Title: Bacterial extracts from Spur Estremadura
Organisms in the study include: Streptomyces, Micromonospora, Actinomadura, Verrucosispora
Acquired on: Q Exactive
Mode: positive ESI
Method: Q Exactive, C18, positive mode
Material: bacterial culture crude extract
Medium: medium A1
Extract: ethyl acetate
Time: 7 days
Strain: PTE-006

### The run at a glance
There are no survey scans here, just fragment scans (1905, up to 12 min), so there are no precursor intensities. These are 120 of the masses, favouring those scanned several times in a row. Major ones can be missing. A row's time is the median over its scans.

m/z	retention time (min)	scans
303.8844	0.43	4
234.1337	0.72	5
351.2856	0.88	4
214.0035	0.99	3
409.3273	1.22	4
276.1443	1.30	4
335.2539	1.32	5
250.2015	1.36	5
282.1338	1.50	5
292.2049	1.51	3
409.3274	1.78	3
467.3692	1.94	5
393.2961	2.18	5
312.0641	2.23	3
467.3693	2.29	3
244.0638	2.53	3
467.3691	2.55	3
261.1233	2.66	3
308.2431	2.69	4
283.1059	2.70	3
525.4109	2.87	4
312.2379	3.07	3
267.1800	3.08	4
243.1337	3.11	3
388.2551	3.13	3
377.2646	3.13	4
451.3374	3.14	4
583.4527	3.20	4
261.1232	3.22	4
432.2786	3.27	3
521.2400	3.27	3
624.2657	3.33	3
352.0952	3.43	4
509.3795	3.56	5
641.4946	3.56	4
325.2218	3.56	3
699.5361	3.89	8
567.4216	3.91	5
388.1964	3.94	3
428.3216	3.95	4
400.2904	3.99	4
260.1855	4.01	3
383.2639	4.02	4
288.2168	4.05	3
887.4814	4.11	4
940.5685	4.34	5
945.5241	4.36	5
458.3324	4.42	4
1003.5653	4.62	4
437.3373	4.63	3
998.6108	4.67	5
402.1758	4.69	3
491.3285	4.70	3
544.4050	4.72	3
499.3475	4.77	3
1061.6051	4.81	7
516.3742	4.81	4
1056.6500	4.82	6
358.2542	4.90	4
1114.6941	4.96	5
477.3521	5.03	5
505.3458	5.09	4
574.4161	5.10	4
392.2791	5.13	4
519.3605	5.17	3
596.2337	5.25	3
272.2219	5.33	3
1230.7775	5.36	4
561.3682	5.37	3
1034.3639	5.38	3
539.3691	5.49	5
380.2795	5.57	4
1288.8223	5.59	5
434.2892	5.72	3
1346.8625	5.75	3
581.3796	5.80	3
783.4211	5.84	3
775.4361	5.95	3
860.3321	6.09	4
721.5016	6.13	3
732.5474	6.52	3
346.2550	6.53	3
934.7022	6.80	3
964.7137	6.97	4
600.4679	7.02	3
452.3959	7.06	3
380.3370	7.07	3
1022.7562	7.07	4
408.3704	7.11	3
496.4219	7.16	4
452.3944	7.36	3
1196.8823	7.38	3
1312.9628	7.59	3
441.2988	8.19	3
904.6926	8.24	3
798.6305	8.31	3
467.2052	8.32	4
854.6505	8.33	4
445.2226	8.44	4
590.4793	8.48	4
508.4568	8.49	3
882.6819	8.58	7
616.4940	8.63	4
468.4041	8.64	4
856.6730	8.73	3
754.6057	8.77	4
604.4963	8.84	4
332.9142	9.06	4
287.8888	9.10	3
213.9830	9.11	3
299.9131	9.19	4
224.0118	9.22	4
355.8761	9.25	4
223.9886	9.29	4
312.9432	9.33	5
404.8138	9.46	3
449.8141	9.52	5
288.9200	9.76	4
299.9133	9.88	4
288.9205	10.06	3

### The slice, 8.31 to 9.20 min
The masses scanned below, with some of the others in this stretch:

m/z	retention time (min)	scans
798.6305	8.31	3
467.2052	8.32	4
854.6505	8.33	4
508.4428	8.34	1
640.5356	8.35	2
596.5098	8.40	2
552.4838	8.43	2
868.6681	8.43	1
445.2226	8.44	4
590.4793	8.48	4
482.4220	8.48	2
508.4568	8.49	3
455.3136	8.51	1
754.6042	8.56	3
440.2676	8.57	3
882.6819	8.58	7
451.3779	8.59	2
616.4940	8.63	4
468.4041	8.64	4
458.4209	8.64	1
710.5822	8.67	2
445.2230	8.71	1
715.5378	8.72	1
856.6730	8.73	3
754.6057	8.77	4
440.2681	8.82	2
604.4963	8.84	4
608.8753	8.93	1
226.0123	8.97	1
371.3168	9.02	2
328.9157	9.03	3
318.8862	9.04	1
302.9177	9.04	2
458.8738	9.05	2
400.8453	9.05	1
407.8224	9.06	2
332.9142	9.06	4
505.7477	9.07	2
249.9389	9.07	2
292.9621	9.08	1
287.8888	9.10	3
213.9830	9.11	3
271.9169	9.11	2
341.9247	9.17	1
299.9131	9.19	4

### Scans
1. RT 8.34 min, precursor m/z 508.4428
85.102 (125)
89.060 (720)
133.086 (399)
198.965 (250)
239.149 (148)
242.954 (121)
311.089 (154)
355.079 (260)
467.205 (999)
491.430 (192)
Fragments with one fitting formula: 133.086 C6H13O3+, 89.060 C4H9O2+, 85.102 C6H13+.

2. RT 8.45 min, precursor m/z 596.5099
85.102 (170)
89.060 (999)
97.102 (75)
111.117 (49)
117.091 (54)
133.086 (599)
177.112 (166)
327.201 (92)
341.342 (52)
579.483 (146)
Likely formula C32H66O8 ([M+NH4]+, ion C32H70NO8+). Confidence 0.96. Class: Organooxygen compounds.
Annotated peaks: 579.483 C32H67O8+ (loss of NH3); 327.201 C14H31O8+; 117.091 C6H13O2+; 111.117 C8H15+; 97.102 C7H13+; 85.102 C6H13+
Candidates for C32H66O8 [M+NH4]+, with the chance of each: CCCCCCCCCCCCCCCCCCOCCOCCOCCOCCOCCOCCOCCO: 51%; not listed: 49%

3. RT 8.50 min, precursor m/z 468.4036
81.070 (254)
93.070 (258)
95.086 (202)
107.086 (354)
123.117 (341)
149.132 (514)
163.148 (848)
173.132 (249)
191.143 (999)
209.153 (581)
Likely formula C28H50O4 ([M+NH4]+, ion C28H54NO4+). Confidence 0.81.
Annotated peaks: 209.153 C13H21O2+; 191.143 C13H19O+; 173.132 C13H17+; 163.148 C12H19+; 149.132 C11H17+; 123.117 C9H15+; 107.086 C8H11+; 95.086 C7H11+; 93.070 C7H9+; 81.070 C6H9+

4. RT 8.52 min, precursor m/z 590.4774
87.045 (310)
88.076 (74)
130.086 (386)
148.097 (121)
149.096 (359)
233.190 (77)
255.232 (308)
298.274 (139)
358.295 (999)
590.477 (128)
Formula only (level 4): ion C36H64NO5+; adduct uncertain.
Annotated peaks: 590.477 C36H64NO5+ (precursor); 358.295 C20H40NO4+; 298.274 C18H36NO2+; 255.232 C16H31O2+; 233.190 C16H25O+; 149.096 C10H13O+; 87.045 C4H7O2+

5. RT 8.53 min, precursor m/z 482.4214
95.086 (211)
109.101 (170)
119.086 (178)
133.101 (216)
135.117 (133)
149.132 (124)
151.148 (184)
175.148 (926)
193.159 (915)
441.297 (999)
Fragments with one fitting formula: 151.148 C11H19+, 149.132 C11H17+, 135.117 C10H15+, 133.101 C10H13+, 119.086 C9H11+, 109.101 C8H13+, 95.086 C7H11+.

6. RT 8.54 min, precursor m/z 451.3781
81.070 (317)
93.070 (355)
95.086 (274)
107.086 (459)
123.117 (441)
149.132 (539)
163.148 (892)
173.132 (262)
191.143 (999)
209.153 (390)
Appears at about the same time as scan 3, and together they fit one molecule, C28H50O4, as [M+NH4]+ there and [M+H]+ here. So this ion is probably C28H51O4+.
Annotated peaks: 209.153 C13H21O2+; 191.143 C13H19O+; 173.132 C13H17+; 163.148 C12H19+; 149.132 C11H17+; 123.117 C9H15+; 107.086 C8H11+; 95.086 C7H11+; 93.070 C7H9+; 81.070 C6H9+

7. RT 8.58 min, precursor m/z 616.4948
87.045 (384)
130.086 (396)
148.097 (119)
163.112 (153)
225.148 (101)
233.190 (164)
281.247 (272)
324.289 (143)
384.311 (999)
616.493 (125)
Ranked ion formulas (unconfirmed): C38H66NO5+, score 0.58. If C38H66NO5+: peaks explained: 384.311 C22H42NO4+, 324.289 C20H38NO2+, 281.247 C18H33O2+, 233.190 C16H25O+, 225.148 C13H21O3+, 163.112 C11H15O+, 87.045 C4H7O2+.

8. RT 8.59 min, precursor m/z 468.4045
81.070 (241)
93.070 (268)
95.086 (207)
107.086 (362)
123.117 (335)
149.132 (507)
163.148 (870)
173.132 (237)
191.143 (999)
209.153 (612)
Composition C28H54NO4+; not identified further. Confidence 0.93.
Annotated peaks: 209.153 C13H21O2+; 191.143 C13H19O+; 173.132 C13H17+; 163.148 C12H19+; 149.132 C11H17+; 123.117 C9H15+; 107.086 C8H11+; 95.086 C7H11+; 93.070 C7H9+; 81.070 C6H9+

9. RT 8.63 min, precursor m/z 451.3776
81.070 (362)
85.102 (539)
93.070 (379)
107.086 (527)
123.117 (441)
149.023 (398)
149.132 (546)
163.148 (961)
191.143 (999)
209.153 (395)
Comes out with scan 3, and together they fit one molecule, C28H50O4, as [M+NH4]+ there and [M+H]+ here. That would make the ion C28H51O4+.
Annotated peaks: 209.153 C13H21O2+; 191.143 C13H19O+; 163.148 C12H19+; 149.132 C11H17+; 123.117 C9H15+; 107.086 C8H11+; 93.070 C7H9+; 85.102 C6H13+; 81.070 C6H9+

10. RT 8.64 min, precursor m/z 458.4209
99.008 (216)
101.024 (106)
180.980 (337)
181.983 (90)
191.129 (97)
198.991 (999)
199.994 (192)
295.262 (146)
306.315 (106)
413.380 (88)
Fragments with one fitting formula: 101.024 C4H5O3+, 99.008 C4H3O3+.

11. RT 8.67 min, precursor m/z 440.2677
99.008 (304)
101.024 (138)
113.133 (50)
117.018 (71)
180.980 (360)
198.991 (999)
C20H38O7S, [M+NH4]+: Docusate or an isomer (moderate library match). CCCCC(CC)COC(=O)CC(C(=O)OCC(CC)CCCC)S(=O)(=O)O. Compound class: Lipids and lipid-like molecules / Fatty Acyls.
Annotated peaks: 198.991 C4H7O7S+; 180.980 C4H5O6S+; 117.018 C4H5O4+; 101.024 C4H5O3+; 99.008 C4H3O3+

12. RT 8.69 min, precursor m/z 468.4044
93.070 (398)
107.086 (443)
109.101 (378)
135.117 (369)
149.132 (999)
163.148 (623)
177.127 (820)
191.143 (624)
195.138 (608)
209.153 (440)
Composition C28H54NO4+; not identified further. Confidence 0.93.
Annotated peaks: 209.153 C13H21O2+; 195.138 C12H19O2+; 191.143 C13H19O+; 177.127 C12H17O+; 163.148 C12H19+; 149.132 C11H17+; 135.117 C10H15+; 109.101 C8H13+; 107.086 C8H11+; 93.070 C7H9+

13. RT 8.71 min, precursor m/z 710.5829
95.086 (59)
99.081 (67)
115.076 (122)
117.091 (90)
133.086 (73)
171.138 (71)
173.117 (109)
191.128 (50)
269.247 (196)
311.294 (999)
Fragments with one fitting formula: 173.117 C9H17O3+, 133.086 C6H13O3+, 117.091 C6H13O2+, 115.076 C6H11O2+, 99.081 C6H11O+, 95.086 C7H11+. Ranked ion formulas (unconfirmed): C42H81NO5P+, score 0.18.

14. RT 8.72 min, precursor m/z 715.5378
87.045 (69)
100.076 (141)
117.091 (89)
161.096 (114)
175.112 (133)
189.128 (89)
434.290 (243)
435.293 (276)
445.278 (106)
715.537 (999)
Fragments with one fitting formula: 117.091 C6H13O2+, 100.076 C5H10NO+, 87.045 C4H7O2+.

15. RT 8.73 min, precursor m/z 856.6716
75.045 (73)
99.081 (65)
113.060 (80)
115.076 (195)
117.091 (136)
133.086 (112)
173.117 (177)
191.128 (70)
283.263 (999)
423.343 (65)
Fragments with one fitting formula: 133.086 C6H13O3+, 117.091 C6H13O2+, 115.076 C6H11O2+, 113.060 C6H9O2+, 99.081 C6H11O+, 75.045 C3H7O2+.

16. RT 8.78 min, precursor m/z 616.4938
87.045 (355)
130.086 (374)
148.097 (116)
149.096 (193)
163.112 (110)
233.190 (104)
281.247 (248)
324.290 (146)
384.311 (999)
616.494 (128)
The ion is best explained as C38H66NO5+.
Annotated peaks: 616.494 C38H66NO5+ (precursor); 384.311 C22H42NO4+; 324.290 C20H38NO2+; 281.247 C18H33O2+; 233.190 C16H25O+; 163.112 C11H15O+; 149.096 C10H13O+; 87.045 C4H7O2+

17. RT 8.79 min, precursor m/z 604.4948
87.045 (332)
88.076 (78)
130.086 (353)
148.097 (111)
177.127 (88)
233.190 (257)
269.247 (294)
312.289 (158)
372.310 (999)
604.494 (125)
Ranked ion formulas (unconfirmed): C37H66NO5+, score 0.63. If C37H66NO5+: fragments: 372.310 C21H42NO4+, 312.289 C19H38NO2+, 269.247 C17H33O2+, 233.190 C16H25O+, 177.127 C12H17O+, 87.045 C4H7O2+.

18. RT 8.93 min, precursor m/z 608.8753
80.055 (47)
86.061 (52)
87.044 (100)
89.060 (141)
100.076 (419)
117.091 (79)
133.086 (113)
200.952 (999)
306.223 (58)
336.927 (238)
Fragments with one fitting formula: 117.091 C6H13O2+, 100.076 C5H10NO+, 89.060 C4H9O2+, 87.044 C4H7O2+, 86.061 C4H8NO+.

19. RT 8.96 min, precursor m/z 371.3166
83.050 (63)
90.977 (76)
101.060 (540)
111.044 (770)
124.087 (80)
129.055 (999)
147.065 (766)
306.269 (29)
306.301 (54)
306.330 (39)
Likely formula C22H42O4 ([M+H]+, ion C22H43O4+). Confidence 0.97.
Annotated peaks: 147.065 C6H11O4+; 129.055 C6H9O3+; 111.044 C6H7O2+; 101.060 C5H9O2+; 83.050 C5H7O+

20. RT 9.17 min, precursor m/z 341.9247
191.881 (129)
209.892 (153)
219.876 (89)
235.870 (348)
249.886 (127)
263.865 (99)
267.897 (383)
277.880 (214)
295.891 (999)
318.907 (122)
Likely inorganic or metal-containing ion. Confidence 0.80.

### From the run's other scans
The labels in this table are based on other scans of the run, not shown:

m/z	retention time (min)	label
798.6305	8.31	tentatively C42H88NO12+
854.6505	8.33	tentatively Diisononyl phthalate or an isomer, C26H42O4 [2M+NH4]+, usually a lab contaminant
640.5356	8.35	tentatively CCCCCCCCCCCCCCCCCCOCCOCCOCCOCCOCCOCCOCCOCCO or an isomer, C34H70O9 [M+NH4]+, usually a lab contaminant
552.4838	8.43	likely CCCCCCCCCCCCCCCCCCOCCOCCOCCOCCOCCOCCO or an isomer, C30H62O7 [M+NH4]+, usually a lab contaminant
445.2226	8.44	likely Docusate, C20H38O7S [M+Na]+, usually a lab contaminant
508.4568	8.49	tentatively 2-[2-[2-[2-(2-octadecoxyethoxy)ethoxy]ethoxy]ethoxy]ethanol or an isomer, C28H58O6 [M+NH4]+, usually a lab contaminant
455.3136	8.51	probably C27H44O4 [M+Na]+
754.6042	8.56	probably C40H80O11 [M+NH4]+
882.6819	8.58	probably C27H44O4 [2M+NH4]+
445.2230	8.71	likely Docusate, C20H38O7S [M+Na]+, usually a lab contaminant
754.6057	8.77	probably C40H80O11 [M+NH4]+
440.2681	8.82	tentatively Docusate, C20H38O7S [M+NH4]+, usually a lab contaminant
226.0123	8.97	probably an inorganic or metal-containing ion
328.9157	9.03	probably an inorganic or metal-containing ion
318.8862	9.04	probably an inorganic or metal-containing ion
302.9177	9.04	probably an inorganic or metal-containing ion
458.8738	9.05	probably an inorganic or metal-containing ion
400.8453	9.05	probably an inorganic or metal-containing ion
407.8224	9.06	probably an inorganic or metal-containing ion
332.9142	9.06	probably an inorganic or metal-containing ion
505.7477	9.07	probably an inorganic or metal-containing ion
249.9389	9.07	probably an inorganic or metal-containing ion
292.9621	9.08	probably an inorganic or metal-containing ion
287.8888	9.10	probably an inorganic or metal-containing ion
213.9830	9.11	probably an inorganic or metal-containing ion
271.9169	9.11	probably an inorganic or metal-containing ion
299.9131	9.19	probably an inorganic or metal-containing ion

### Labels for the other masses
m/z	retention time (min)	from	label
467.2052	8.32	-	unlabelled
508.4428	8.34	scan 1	unlabelled
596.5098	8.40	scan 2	probably C32H66O8 [M+NH4]+, in a PEG-type series, so probably a contaminant
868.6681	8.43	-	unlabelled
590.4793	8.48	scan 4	C36H64NO5+
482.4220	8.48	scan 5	unlabelled
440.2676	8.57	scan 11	tentatively Docusate or an isomer, C20H38O7S [M+NH4]+, usually a lab contaminant
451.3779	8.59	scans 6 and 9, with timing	probably [M+H]+ of the molecule that gives 468.4041 (C28H50O4)
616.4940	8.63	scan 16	C38H66NO5+
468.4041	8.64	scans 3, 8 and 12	probably C28H50O4 [M+NH4]+
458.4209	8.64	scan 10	unlabelled
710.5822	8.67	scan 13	unlabelled
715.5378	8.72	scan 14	unlabelled
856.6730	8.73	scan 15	unlabelled
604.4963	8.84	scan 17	unlabelled
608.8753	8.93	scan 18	unlabelled
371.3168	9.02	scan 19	probably C22H42O4 [M+H]+
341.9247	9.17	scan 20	probably an inorganic or metal-containing ion

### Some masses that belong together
- At 8.64 min, 2 masses probably come from one molecule, C28H50O4: 468.4041 [M+NH4]+ and 451.3779 [M+H]+.